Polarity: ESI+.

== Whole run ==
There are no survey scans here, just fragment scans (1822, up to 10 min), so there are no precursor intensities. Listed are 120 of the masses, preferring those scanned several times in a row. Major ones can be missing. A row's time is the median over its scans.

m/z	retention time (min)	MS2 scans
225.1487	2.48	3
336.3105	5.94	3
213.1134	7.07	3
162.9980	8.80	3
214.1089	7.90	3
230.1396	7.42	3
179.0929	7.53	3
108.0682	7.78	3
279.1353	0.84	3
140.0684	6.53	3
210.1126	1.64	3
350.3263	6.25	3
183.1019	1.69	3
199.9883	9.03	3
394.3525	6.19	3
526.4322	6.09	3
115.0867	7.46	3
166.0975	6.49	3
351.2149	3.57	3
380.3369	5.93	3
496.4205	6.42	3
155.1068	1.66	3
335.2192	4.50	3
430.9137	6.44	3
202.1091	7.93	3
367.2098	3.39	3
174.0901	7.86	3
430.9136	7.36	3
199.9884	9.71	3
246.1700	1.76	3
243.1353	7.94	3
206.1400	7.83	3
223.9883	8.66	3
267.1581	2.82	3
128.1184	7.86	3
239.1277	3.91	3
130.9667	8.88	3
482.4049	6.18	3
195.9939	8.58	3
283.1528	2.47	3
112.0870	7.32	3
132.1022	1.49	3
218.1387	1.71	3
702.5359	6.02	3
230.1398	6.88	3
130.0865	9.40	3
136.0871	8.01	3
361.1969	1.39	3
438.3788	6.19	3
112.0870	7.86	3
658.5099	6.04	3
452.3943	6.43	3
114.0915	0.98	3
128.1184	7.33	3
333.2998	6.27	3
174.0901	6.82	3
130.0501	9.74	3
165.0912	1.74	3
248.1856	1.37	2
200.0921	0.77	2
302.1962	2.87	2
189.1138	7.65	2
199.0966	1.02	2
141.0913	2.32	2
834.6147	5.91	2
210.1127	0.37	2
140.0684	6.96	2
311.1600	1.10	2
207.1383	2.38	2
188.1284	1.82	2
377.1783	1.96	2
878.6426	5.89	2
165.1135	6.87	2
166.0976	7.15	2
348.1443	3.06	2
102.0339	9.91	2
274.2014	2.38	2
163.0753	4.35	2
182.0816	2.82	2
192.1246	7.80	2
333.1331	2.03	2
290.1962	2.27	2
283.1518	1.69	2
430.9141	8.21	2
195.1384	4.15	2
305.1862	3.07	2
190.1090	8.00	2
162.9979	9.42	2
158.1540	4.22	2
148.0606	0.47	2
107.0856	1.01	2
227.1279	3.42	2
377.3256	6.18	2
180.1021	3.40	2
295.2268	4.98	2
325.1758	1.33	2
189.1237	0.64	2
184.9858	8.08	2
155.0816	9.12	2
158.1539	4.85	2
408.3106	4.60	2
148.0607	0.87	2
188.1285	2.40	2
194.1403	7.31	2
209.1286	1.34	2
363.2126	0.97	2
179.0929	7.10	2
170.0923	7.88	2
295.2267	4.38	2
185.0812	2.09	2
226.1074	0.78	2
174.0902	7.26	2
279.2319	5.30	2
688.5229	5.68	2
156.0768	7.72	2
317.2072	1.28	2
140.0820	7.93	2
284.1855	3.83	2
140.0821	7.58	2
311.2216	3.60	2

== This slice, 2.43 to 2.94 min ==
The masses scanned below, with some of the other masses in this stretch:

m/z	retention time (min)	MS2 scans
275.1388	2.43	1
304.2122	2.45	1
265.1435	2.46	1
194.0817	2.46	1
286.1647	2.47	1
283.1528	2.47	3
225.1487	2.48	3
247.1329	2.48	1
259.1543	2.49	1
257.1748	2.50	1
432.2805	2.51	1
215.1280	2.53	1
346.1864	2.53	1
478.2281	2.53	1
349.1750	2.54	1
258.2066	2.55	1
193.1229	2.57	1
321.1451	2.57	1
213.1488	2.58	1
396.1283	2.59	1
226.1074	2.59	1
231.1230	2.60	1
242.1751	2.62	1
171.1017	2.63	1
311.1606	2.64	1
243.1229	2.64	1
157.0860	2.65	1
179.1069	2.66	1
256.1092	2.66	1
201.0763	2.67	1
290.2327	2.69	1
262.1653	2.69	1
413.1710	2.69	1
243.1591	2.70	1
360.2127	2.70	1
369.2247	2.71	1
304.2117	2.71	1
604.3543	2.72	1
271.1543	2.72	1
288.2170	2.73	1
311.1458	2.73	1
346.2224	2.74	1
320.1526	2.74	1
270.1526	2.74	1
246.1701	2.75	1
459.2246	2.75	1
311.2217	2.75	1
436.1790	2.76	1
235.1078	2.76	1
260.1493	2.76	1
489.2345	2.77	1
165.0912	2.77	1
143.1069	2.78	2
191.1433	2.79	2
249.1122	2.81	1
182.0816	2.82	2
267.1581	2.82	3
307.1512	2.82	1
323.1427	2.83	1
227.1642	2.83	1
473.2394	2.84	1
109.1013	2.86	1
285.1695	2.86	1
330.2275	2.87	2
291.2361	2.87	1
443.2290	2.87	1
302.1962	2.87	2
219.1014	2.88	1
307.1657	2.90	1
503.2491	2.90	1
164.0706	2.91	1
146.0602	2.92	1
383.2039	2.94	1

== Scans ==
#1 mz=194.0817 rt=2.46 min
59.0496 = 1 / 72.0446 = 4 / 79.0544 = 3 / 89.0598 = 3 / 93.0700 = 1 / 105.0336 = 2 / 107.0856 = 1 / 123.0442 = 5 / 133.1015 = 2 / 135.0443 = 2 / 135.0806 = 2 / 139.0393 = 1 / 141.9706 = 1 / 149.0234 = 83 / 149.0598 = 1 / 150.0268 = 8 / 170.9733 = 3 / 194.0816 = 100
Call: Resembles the [M+H]+ spectrum of N-ethyl-4-methoxybenzamide (CCNC(=O)c1ccc(OC)cc1, m/z 180.1019); the precursor differs by +O -H2. That gives C10H11NO3 ([M+H]+). Probably CH2 oxidized to a carbonyl; the site is not known. The formula is firmer than the structure.
Peaks: 72.0446 C3H6NO+; 79.0544 C6H7+; 123.0442 C7H7O2+ loss of C3H5NO; 135.0443 C8H7O2+ loss of C2H5NO; 139.0393 C7H7O3+ loss of C3H5N; 149.0234 C8H5O3+ loss of C2H7N; 194.0816 C10H12NO3+ (precursor)

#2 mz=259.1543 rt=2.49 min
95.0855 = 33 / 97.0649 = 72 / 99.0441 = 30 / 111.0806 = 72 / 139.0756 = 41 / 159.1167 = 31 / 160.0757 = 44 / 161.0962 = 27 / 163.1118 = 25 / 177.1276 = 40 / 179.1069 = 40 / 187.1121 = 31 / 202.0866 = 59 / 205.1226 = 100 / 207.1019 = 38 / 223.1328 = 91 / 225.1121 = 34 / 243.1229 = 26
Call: The ion is best explained as C13H23O5+.
Peaks: 95.0855 C7H11+; 97.0649 C6H9O+; 99.0441 C5H7O2+; 111.0806 C7H11O+; 139.0756 C8H11O2+; 159.1167 C12H15+; 161.0962 C11H13O+; 163.1118 C11H15O+; 177.1276 C12H17O+; 179.1069 C11H15O2+; 187.1121 C13H15O+; 205.1226 C13H17O2+ loss of 3 H2O; 207.1019 C12H15O3+; 223.1328 C13H19O3+ loss of 2 H2O; 225.1121 C12H17O4+; 243.1229 C12H19O5+ loss of CH4

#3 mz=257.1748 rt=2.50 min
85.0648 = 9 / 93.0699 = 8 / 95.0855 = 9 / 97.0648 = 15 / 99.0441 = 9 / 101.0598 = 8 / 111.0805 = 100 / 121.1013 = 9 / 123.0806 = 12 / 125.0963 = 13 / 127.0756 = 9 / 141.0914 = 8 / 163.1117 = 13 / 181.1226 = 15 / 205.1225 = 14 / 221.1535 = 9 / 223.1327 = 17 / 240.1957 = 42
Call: The ion is C14H25O4+.
Peaks: 85.0648 C5H9O+; 93.0699 C7H9+; 95.0855 C7H11+; 97.0648 C6H9O+; 99.0441 C5H7O2+; 101.0598 C5H9O2+; 111.0805 C7H11O+; 121.1013 C9H13+; 123.0806 C8H11O+; 125.0963 C8H13O+; 127.0756 C7H11O2+; 141.0914 C8H13O2+; 163.1117 C11H15O+; 181.1226 C11H17O2+ loss of C3H8O2; 205.1225 C13H17O2+; 221.1535 C14H21O2+ loss of 2 H2O; 223.1327 C13H19O3+

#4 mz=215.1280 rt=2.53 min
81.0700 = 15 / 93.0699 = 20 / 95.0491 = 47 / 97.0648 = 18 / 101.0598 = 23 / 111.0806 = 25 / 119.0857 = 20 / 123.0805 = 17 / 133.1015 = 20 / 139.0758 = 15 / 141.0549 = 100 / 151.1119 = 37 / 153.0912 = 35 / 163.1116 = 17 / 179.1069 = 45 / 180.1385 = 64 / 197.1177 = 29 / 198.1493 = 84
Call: The ion is C11H19O4+. Possibly formed in the source.
Peaks: 81.0700 C6H9+; 93.0699 C7H9+; 95.0491 C6H7O+; 97.0648 C6H9O+; 101.0598 C5H9O2+; 111.0806 C7H11O+; 119.0857 C9H11+; 123.0805 C8H11O+ loss of C3H8O3; 133.1015 C10H13+; 139.0758 C8H11O2+ loss of C3H8O2; 141.0549 C7H9O3+ loss of C4H10O; 151.1119 C10H15O+ loss of CH2O2 + H2O; 153.0912 C9H13O2+ loss of C2H6O2; 179.1069 C11H15O2+ loss of 2 H2O; 197.1177 C11H17O3+ loss of H2O

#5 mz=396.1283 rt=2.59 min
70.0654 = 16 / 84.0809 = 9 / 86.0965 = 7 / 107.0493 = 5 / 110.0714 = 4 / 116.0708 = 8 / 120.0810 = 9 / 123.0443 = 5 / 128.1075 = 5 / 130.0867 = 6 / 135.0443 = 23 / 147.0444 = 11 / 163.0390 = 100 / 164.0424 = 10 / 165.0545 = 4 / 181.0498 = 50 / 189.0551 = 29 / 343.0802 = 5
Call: Tentative formulas, best first: C18H22NO9+, score 0.77. Under C18H22NO9+: peaks explained: 343.0802 C18H15O7+, 189.0551 C11H9O3+, 181.0498 C9H9O4+, 165.0545 C9H9O3+, 163.0390 C9H7O3+, 147.0444 C9H7O2+, 135.0443 C8H7O2+, 123.0443 C7H7O2+, 107.0493 C7H7O+.

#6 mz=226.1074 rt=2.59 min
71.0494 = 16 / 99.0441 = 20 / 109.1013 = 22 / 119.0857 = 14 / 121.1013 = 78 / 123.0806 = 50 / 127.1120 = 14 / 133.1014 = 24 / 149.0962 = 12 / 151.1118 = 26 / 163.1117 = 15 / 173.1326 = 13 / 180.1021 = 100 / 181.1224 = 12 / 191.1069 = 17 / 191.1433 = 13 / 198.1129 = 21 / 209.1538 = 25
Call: Likely formula C11H15NO4 ([M+H]+, ion C11H16NO4+).
Peaks: 71.0494 C4H7O+; 99.0441 C5H7O2+; 109.1013 C8H13+; 119.0857 C9H11+; 121.1013 C9H13+; 123.0806 C8H11O+; 127.1120 C8H15O+ loss of C3HNO3; 133.1014 C10H13+ loss of CH3NO4; 149.0962 C10H13O+ loss of CH3NO3; 151.1118 C10H15O+ loss of CHNO3; 180.1021 C10H14NO2+ loss of CH2O2; 198.1129 C10H16NO3+ loss of CO

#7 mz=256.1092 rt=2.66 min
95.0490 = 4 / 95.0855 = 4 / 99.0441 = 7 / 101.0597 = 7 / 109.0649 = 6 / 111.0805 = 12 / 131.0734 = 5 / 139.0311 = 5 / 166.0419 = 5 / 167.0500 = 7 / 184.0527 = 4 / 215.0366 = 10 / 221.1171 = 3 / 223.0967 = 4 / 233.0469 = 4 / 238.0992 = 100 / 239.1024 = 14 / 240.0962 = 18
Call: Likely Radafaxine, CC1NC(C)(C)COC1(O)c1cccc(Cl)c1 (C13H18ClNO2, [M+H]+). Likely class: Organooxygen compounds.
Peaks: 99.0441 C5H7O2+; 101.0597 C5H9O2+; 109.0649 C7H9O+; 111.0805 C7H11O+; 139.0311 C8H8Cl+; 166.0419 C9H9ClN+ loss of C4H10O2; 184.0527 C9H11ClNO+ loss of C4H8O; 238.0992 C13H17ClNO+ loss of H2O
Candidates for C13H18ClNO2 [M+H]+, with the chance of each: Radafaxine, CC1NC(C)(C)COC1(O)c1cccc(Cl)c1, p=76%; hydroxybupropion, CC(NC(C)(C)CO)C(=O)c1cccc(Cl)c1, p=12%; not listed, p=12%

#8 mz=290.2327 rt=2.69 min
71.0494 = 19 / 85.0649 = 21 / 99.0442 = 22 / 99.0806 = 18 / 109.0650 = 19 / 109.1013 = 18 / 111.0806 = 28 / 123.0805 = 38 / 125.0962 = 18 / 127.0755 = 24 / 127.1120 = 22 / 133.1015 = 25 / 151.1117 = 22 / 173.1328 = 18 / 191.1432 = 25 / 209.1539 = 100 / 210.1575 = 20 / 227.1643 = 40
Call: Likely formula C15H28O4 ([M+NH4]+, ion C15H32NO4+).
Peaks: 71.0494 C4H7O+; 85.0649 C5H9O+; 99.0442 C5H7O2+; 99.0806 C6H11O+; 109.0650 C7H9O+; 109.1013 C8H13+; 111.0806 C7H11O+; 123.0805 C8H11O+; 125.0962 C8H13O+; 127.0755 C7H11O2+; 127.1120 C8H15O+; 133.1015 C10H13+; 151.1117 C10H15O+; 173.1328 C13H17+; 191.1432 C13H19O+; 209.1539 C13H21O2+; 227.1643 C13H23O3+

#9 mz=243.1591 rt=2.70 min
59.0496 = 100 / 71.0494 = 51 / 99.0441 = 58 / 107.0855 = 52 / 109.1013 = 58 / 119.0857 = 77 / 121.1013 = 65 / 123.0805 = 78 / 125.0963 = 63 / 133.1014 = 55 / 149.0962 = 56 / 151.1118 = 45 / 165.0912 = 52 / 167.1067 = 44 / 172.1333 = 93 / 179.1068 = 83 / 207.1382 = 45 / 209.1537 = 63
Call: Mass differences fit 2 H2O to 207.1382. Fragments with one fitting formula: 172.1333 C9H18NO2+, 151.1118 C10H15O+, 125.0963 C8H13O+, 123.0805 C8H11O+, 121.1013 C9H13+, 109.1013 C8H13+, 107.0855 C8H11+, 99.0441 C5H7O2+, 71.0494 C4H7O+, 59.0496 C3H7O+.

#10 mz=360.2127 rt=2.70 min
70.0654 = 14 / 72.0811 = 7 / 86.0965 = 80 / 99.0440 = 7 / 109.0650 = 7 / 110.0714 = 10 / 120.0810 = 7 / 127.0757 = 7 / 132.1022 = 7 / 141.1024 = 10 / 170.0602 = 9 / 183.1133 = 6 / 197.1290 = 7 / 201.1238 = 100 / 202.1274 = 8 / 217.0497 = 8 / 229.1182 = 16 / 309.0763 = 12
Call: Tentatively Asp-Ile-Leu, CCC(C)C(NC(=O)C(N)CC(=O)O)C(=O)NC(CC(C)C)C(=O)O or a related isomer (C16H29N3O6, [M+H]+). Likely class: Polypeptides.
Peaks: 70.0654 C4H8N+; 72.0811 C4H10N+; 86.0965 C5H12N+; 99.0440 C5H7O2+; 109.0650 C7H9O+; 110.0714 C5H8N3+; 120.0810 C8H10N+; 127.0757 C7H11O2+; 132.1022 C6H14NO2+; 141.1024 C7H13N2O+; 170.0602 C11H8NO+; 183.1133 C9H15N2O2+; 197.1290 C10H17N2O2+; 201.1238 C9H17N2O3+; 229.1182 C10H17N2O4+

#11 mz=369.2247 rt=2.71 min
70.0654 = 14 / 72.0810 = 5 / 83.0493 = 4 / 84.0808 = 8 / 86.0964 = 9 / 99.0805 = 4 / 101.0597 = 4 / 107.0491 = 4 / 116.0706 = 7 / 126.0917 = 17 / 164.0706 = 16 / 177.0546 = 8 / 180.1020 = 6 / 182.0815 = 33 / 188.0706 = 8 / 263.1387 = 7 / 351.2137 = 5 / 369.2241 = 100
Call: Mass differences fit H2O to 351.2137. Fragments with one fitting formula: 126.0917 C7H12NO+, 116.0706 C5H10NO2+, 107.0491 C7H7O+, 101.0597 C5H9O2+, 99.0805 C6H11O+, 86.0964 C5H12N+, 84.0808 C5H10N+, 83.0493 C5H7O+, 72.0810 C4H10N+, 70.0654 C4H8N+. Possible markers: 86.0964 (leucine or isoleucine immonium), 84.0808 (lysine or pipecolate immonium), 70.0654 (proline immonium).

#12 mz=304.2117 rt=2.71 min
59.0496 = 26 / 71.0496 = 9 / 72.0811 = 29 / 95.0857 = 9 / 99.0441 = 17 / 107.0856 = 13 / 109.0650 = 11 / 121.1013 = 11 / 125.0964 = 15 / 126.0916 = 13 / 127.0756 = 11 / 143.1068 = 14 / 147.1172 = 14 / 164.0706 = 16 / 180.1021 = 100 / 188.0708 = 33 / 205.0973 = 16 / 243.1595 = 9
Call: Tentative composition C15H30NO5+. This scan alone may not settle the call.
Peaks: 59.0496 C3H7O+; 71.0496 C4H7O+; 95.0857 C7H11+; 99.0441 C5H7O2+; 107.0856 C8H11+; 109.0650 C7H9O+; 121.1013 C9H13+; 125.0964 C8H13O+; 127.0756 C7H11O2+; 143.1068 C8H15O2+; 147.1172 C11H15+; 164.0706 C9H10NO2+; 243.1595 C13H23O4+ loss of C2H7NO

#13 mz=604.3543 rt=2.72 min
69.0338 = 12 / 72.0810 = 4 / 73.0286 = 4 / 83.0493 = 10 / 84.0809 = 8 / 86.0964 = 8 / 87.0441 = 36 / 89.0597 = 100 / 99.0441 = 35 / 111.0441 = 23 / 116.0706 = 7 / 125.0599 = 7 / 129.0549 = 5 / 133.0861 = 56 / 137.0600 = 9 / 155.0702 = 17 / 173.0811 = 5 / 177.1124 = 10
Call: Likely formula C26H50O14 ([M+NH4]+, ion C26H54NO14+).
Peaks: 69.0338 C4H5O+; 73.0286 C3H5O2+; 83.0493 C5H7O+; 87.0441 C4H7O2+; 89.0597 C4H9O2+; 99.0441 C5H7O2+; 111.0441 C6H7O2+; 125.0599 C7H9O2+; 129.0549 C6H9O3+; 133.0861 C6H13O3+; 137.0600 C8H9O2+; 155.0702 C8H11O3+; 173.0811 C8H13O4+; 177.1124 C8H17O4+
Candidates for C26H50O14 [M+NH4]+, with the chance of each: OCCOCCOCCOCCOCCOC1COC2C(OCCOCCOCCOCCOCCO)COC12 (in silico), p=11%; OCCOCCOCCOCCOCCOCCOC1COC2C(OCCOCCOCCOCCO)COC12 (in silico), p=4%; not listed, p=85%

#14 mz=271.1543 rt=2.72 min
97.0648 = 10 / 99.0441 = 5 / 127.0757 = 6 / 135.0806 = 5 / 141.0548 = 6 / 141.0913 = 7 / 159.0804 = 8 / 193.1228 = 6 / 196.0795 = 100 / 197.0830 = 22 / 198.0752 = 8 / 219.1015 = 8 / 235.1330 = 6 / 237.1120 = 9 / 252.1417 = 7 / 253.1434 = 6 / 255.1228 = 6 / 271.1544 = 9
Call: The ion is C14H23O5+. This scan alone may not settle the call. Some main peaks are unassigned, so the spectrum may be mixed.

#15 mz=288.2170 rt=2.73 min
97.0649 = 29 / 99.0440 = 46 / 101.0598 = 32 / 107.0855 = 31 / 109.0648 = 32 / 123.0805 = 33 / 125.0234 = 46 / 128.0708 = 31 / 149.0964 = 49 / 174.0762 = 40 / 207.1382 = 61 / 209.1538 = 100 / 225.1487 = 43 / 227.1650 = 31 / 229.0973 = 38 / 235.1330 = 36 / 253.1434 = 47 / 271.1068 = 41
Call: Tentative composition C15H30NO4+.
Peaks: 97.0649 C6H9O+; 99.0440 C5H7O2+; 101.0598 C5H9O2+; 107.0855 C8H11+; 109.0648 C7H9O+; 123.0805 C8H11O+; 125.0234 C6H5O3+; 149.0964 C10H13O+; 174.0762 C7H12NO4+; 207.1382 C13H19O2+; 209.1538 C13H21O2+; 225.1487 C13H21O3+; 227.1650 C13H23O3+ loss of C2H7NO

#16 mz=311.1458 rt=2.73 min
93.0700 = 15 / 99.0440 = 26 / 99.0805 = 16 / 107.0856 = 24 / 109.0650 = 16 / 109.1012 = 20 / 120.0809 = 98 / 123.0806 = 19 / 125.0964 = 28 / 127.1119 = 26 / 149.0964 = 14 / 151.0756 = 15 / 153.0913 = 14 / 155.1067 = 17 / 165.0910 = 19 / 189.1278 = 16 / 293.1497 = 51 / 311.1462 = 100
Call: Fragments with one fitting formula: 155.1067 C9H15O2+, 153.0913 C9H13O2+, 149.0964 C10H13O+, 127.1119 C8H15O+, 125.0964 C8H13O+, 123.0806 C8H11O+, 109.1012 C8H13+, 109.0650 C7H9O+, 107.0856 C8H11+, 99.0805 C6H11O+, 99.0440 C5H7O2+, 93.0700 C7H9+.

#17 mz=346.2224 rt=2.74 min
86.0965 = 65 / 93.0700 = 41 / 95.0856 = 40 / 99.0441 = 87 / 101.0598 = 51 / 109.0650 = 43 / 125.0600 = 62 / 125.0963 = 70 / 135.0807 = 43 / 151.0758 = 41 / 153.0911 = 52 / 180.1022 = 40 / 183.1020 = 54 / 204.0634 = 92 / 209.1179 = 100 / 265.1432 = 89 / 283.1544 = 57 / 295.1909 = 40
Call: Tentative composition C17H32NO6+.
Peaks: 93.0700 C7H9+; 95.0856 C7H11+; 99.0441 C5H7O2+; 101.0598 C5H9O2+; 109.0650 C7H9O+; 125.0600 C7H9O2+; 125.0963 C8H13O+; 135.0807 C9H11O+; 151.0758 C9H11O2+; 153.0911 C9H13O2+; 180.1022 C10H14NO2+; 183.1020 C10H15O3+; 265.1432 C15H21O4+; 283.1544 C15H23O5+

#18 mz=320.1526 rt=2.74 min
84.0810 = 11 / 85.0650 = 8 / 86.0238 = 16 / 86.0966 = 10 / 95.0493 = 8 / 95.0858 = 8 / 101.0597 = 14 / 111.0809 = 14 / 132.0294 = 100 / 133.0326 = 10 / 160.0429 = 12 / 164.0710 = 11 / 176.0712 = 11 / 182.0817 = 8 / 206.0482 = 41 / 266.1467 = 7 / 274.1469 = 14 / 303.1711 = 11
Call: Likely formula C14H25NO5S ([M+H]+, ion C14H26NO5S+). Likely class: Carboxylic acids and derivatives.
Peaks: 84.0810 C5H10N+; 85.0650 C5H9O+; 86.0238 C3H4NO2+; 86.0966 C5H12N+; 95.0493 C6H7O+; 95.0858 C7H11+; 101.0597 C5H9O2+; 111.0809 C7H11O+; 132.0294 C4H6NO4+; 160.0429 C6H10NO2S+; 164.0710 C9H10NO2+; 176.0712 C10H10NO2+; 182.0817 C9H12NO3+; 206.0482 C7H12NO4S+; 274.1469 C13H24NO3S+ loss of CH2O2
Candidates for C14H25NO5S [M+H]+, with the chance of each: CCCCCC(=O)CC(NC(CCSC)C(=O)O)C(=O)O (in silico), p=17%; not listed, p=83%

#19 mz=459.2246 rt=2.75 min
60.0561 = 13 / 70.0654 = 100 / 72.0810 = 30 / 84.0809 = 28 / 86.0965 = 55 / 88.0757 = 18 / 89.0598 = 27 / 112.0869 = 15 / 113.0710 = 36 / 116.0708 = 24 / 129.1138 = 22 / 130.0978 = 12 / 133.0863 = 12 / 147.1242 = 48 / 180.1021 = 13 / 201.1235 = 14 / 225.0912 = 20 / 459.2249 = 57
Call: Likely formula C23H30N4O6 ([M+H]+, ion C23H31N4O6+). This scan alone may not settle the call.
Peaks: 70.0654 C4H8N+; 72.0810 C4H10N+; 84.0809 C5H10N+; 86.0965 C5H12N+; 88.0757 C4H10NO+; 112.0869 C5H10N3+; 113.0710 C5H9N2O+; 116.0708 C5H10NO2+; 129.1138 C5H13N4+; 130.0978 C5H12N3O+; 147.1242 C5H15N4O+; 180.1021 C10H14NO2+; 201.1235 C9H17N2O3+; 225.0912 C15H13O2+; 459.2249 C23H31N4O6+ (precursor)

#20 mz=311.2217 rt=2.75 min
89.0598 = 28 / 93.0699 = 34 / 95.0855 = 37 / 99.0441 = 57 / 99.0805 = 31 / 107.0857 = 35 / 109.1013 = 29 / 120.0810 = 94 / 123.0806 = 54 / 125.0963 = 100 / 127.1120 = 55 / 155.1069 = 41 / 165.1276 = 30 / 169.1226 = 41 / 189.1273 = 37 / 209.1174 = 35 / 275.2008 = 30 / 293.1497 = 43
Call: Mass differences fit 2 H2O to 275.2008. Fragments with one fitting formula: 169.1226 C10H17O2+, 165.1276 C11H17O+, 155.1069 C9H15O2+, 127.1120 C8H15O+, 125.0963 C8H13O+, 123.0806 C8H11O+, 120.0810 C8H10N+, 109.1013 C8H13+, 107.0857 C8H11+, 99.0805 C6H11O+, 99.0441 C5H7O2+, 95.0855 C7H11+, 93.0699 C7H9+, 89.0598 C4H9O2+. Possible markers: 120.0810 (phenylalanine immonium), 89.0598 (polyethylene glycol unit).

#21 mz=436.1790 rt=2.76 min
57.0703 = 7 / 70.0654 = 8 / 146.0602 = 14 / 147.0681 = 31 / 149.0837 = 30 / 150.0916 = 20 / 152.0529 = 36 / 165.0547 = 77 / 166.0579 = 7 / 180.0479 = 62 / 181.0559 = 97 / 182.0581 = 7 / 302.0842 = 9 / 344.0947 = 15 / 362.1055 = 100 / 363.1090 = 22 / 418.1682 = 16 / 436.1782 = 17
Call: Tentative composition C22H30NO6S+.
Peaks: 57.0703 C4H9+; 70.0654 C4H8N+; 146.0602 C9H8NO+; 147.0681 C9H9NO+•; 149.0837 C9H11NO+•; 150.0916 C9H12NO+; 152.0529 C8H10NS+; 165.0547 C9H9O3+; 180.0479 C9H10NOS+; 181.0559 C9H11NOS+•; 302.0842 C16H16NO3S+; 362.1055 C18H20NO5S+ loss of C4H10O; 418.1682 C22H28NO5S+ loss of H2O; 436.1782 C22H30NO6S+ (precursor)

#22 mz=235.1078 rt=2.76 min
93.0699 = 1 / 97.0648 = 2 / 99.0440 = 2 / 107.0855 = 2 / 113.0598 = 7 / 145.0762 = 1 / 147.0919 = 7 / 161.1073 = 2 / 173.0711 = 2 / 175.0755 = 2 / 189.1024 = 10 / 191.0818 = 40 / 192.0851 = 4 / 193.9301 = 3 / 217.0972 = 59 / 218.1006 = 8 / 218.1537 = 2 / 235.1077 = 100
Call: [M+H]+ of C12H14N2O3; best candidate, uncertain: 4-(2-hydroxyethyl)-6,7-dimethyl-1H-quinoxaline-2,3-dione, Cc1cc2[nH]c(=O)c(=O)n(CCO)c2cc1C.
Peaks: 113.0598 C6H9O2+; 147.0919 C9H11N2+ loss of C3H4O3; 161.1073 C10H13N2+ loss of C2H2O3; 173.0711 C10H9N2O+ loss of C2H6O2; 189.1024 C11H13N2O+ loss of CH2O2; 191.0818 C10H11N2O2+ loss of C2H4O; 217.0972 C12H13N2O2+ loss of H2O; 235.1077 C12H15N2O3+ (precursor)
Candidates for C12H14N2O3 [M+H]+, with the chance of each: 4-(2-hydroxyethyl)-6,7-dimethyl-1H-quinoxaline-2,3-dione, Cc1cc2[nH]c(=O)c(=O)n(CCO)c2cc1C, p=54%; not listed, p=46%

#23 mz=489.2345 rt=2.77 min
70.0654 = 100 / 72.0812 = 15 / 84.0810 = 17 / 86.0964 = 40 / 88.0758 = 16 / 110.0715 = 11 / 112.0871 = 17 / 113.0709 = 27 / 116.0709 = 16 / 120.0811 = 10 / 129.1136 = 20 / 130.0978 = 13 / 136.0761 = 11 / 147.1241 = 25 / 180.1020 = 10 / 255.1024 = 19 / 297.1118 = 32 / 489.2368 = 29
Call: Likely formula C24H32N4O7 ([M+H]+, ion C24H33N4O7+). This scan alone may not settle the call.
Peaks: 70.0654 C4H8N+; 72.0812 C4H10N+; 84.0810 C5H10N+; 86.0964 C5H12N+; 88.0758 C4H10NO+; 110.0715 C5H8N3+; 112.0871 C5H10N3+; 113.0709 C5H9N2O+; 116.0709 C5H10NO2+; 120.0811 C8H10N+; 129.1136 C5H13N4+; 130.0978 C5H12N3O+; 136.0761 C8H10NO+; 147.1241 C5H15N4O+; 180.1020 C10H14NO2+; 255.1024 C16H15O3+; 297.1118 C18H17O4+; 489.2368 C24H33N4O7+ (precursor)

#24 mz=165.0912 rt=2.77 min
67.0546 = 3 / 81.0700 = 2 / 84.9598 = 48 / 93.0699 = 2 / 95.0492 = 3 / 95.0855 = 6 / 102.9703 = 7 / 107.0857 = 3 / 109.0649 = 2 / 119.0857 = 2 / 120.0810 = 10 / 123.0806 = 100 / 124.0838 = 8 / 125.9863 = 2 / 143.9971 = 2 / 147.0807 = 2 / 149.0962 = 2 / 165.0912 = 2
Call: Mass differences fit C2H2O to 123.0806. Fragments with one fitting formula: 123.0806 C8H11O+, 120.0810 C8H10N+, 95.0855 C7H11+.

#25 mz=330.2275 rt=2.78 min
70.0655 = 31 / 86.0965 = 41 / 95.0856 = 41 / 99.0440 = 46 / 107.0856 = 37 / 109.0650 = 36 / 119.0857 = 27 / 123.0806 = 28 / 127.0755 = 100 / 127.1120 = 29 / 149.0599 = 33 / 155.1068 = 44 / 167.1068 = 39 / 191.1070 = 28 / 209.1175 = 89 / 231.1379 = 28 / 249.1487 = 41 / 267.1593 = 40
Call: Tentative composition C17H32NO5+.
Peaks: 95.0856 C7H11+; 99.0440 C5H7O2+; 107.0856 C8H11+; 109.0650 C7H9O+; 119.0857 C9H11+; 123.0806 C8H11O+; 127.0755 C7H11O2+; 127.1120 C8H15O+; 149.0599 C9H9O2+; 155.1068 C9H15O2+; 167.1068 C10H15O2+; 231.1379 C15H19O2+; 249.1487 C15H21O3+; 267.1593 C15H23O4+

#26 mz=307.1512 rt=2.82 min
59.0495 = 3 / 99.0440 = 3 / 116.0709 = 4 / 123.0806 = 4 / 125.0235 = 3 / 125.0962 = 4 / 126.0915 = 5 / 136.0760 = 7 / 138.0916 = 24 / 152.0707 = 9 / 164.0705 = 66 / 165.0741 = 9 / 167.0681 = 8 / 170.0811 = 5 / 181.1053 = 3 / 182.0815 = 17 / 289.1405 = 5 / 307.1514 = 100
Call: The ion is C15H24NaO5+. This ion alone may not settle the call. Some main peaks are unassigned, so the spectrum may be mixed.

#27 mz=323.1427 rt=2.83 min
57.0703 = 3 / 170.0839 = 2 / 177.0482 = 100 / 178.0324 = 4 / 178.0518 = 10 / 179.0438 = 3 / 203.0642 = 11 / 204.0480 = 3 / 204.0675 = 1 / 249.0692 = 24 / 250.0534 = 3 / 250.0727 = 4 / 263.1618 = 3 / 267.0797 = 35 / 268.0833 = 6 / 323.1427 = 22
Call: Likely formula C16H22N2O3S ([M+H]+, ion C16H23N2O3S+).
Peaks: 177.0482 C9H9N2S+; 203.0642 C11H11N2S+; 249.0692 C12H13N2O2S+ loss of C4H10O; 267.0797 C12H15N2O3S+ loss of C4H8; 323.1427 C16H23N2O3S+ (precursor)

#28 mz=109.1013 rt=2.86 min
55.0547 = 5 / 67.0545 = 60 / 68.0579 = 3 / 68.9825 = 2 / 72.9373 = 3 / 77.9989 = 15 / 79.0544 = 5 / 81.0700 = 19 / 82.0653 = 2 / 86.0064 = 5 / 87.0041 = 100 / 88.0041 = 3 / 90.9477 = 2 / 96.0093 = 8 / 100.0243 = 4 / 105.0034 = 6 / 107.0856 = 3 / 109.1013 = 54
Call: The ion is C8H13+. This scan alone may not settle the call.

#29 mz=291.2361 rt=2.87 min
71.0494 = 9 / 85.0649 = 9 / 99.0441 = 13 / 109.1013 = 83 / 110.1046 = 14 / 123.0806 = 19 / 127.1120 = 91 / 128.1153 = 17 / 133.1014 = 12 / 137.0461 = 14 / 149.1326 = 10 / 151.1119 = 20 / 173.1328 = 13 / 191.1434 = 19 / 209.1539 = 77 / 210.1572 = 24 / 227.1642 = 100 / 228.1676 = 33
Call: Tentative composition C15H32NO4+. What was isolated is the M+1 isotope of that ion.

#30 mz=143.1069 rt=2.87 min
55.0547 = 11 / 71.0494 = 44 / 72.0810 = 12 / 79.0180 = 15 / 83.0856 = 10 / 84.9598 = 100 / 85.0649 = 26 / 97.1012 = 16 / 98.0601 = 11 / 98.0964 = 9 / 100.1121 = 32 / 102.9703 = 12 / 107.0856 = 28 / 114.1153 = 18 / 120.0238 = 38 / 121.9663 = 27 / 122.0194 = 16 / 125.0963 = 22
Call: Tentative composition C8H15O2+. Some main peaks are unassigned, so the spectrum may be mixed.

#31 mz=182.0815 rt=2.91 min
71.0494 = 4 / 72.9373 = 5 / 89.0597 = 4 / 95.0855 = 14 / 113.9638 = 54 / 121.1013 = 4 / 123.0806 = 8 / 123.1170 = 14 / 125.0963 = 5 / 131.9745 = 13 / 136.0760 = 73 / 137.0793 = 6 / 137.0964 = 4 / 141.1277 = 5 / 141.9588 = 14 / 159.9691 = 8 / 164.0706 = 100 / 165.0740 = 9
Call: Likely formula C9H11NO3 ([M+H]+, ion C9H12NO3+).
Peaks: 71.0494 C4H7O+; 95.0855 C7H11+ loss of C2HNO3; 123.0806 C8H11O+ loss of CHNO2; 136.0760 C8H10NO+ loss of CH2O2; 164.0706 C9H10NO2+ loss of H2O

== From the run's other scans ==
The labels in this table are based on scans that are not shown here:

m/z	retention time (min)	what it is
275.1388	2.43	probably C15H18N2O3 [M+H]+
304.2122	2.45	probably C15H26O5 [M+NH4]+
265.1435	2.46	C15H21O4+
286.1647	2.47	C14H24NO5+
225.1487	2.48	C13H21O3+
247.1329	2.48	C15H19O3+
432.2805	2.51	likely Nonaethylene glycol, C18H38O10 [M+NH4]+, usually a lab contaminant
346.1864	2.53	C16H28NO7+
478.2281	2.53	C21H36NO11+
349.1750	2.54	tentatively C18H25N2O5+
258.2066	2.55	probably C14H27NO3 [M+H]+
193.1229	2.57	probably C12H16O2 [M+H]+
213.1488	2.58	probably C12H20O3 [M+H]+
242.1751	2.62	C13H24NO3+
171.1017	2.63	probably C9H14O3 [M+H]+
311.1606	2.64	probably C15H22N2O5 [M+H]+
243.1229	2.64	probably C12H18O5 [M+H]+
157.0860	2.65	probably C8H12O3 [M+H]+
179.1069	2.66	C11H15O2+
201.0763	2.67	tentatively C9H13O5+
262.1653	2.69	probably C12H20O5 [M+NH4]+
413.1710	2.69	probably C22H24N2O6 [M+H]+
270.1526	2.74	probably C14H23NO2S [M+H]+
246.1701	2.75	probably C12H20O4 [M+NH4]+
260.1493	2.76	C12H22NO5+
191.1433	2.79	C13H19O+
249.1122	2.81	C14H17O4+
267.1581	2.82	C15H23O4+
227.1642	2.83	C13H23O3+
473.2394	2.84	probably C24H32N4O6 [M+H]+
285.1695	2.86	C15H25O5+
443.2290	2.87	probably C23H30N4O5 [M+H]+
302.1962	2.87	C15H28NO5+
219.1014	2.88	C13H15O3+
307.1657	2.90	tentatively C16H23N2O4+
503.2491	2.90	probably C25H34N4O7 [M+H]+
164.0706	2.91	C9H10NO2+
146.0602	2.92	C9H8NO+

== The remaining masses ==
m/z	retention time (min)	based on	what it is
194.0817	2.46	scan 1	probably C10H11NO3 [M+H]+
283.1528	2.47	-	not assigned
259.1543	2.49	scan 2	C13H23O5+
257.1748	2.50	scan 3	C14H25O4+
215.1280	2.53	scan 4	C11H19O4+
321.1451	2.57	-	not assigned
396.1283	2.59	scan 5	not assigned
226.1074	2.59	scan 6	probably C11H15NO4 [M+H]+
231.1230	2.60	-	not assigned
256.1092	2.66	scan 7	likely Radafaxine, C13H18ClNO2 [M+H]+
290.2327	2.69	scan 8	probably C15H28O4 [M+NH4]+
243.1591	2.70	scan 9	not assigned
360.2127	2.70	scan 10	tentatively Asp-Ile-Leu or an isomer, C16H29N3O6 [M+H]+
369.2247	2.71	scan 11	not assigned
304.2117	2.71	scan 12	tentatively C15H30NO5+
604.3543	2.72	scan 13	probably C26H50O14 [M+NH4]+
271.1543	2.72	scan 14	probably C14H23O5+ (the spectrum may be mixed)
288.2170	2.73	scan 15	tentatively C15H30NO4+
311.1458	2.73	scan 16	not assigned
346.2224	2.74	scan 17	tentatively C17H32NO6+
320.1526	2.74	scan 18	probably C14H25NO5S [M+H]+
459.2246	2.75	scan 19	probably C23H30N4O6 [M+H]+
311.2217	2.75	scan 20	not assigned
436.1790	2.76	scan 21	tentatively C22H30NO6S+
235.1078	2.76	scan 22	tentatively 4-(2-hydroxyethyl)-6,7-dimethyl-1H-quinoxaline-2,3-dione, C12H14N2O3 [M+H]+
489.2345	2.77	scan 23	probably C24H32N4O7 [M+H]+
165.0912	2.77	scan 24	not assigned
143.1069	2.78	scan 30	tentatively C8H15O2+ (the spectrum may be mixed)
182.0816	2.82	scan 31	probably C9H11NO3 [M+H]+
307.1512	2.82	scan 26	probably C15H24NaO5+ (the spectrum may be mixed)
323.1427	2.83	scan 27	probably C16H22N2O3S [M+H]+
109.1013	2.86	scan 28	probably C8H13+
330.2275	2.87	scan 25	tentatively C17H32NO5+
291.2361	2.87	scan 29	perhaps an isotope peak of C15H32NO4+
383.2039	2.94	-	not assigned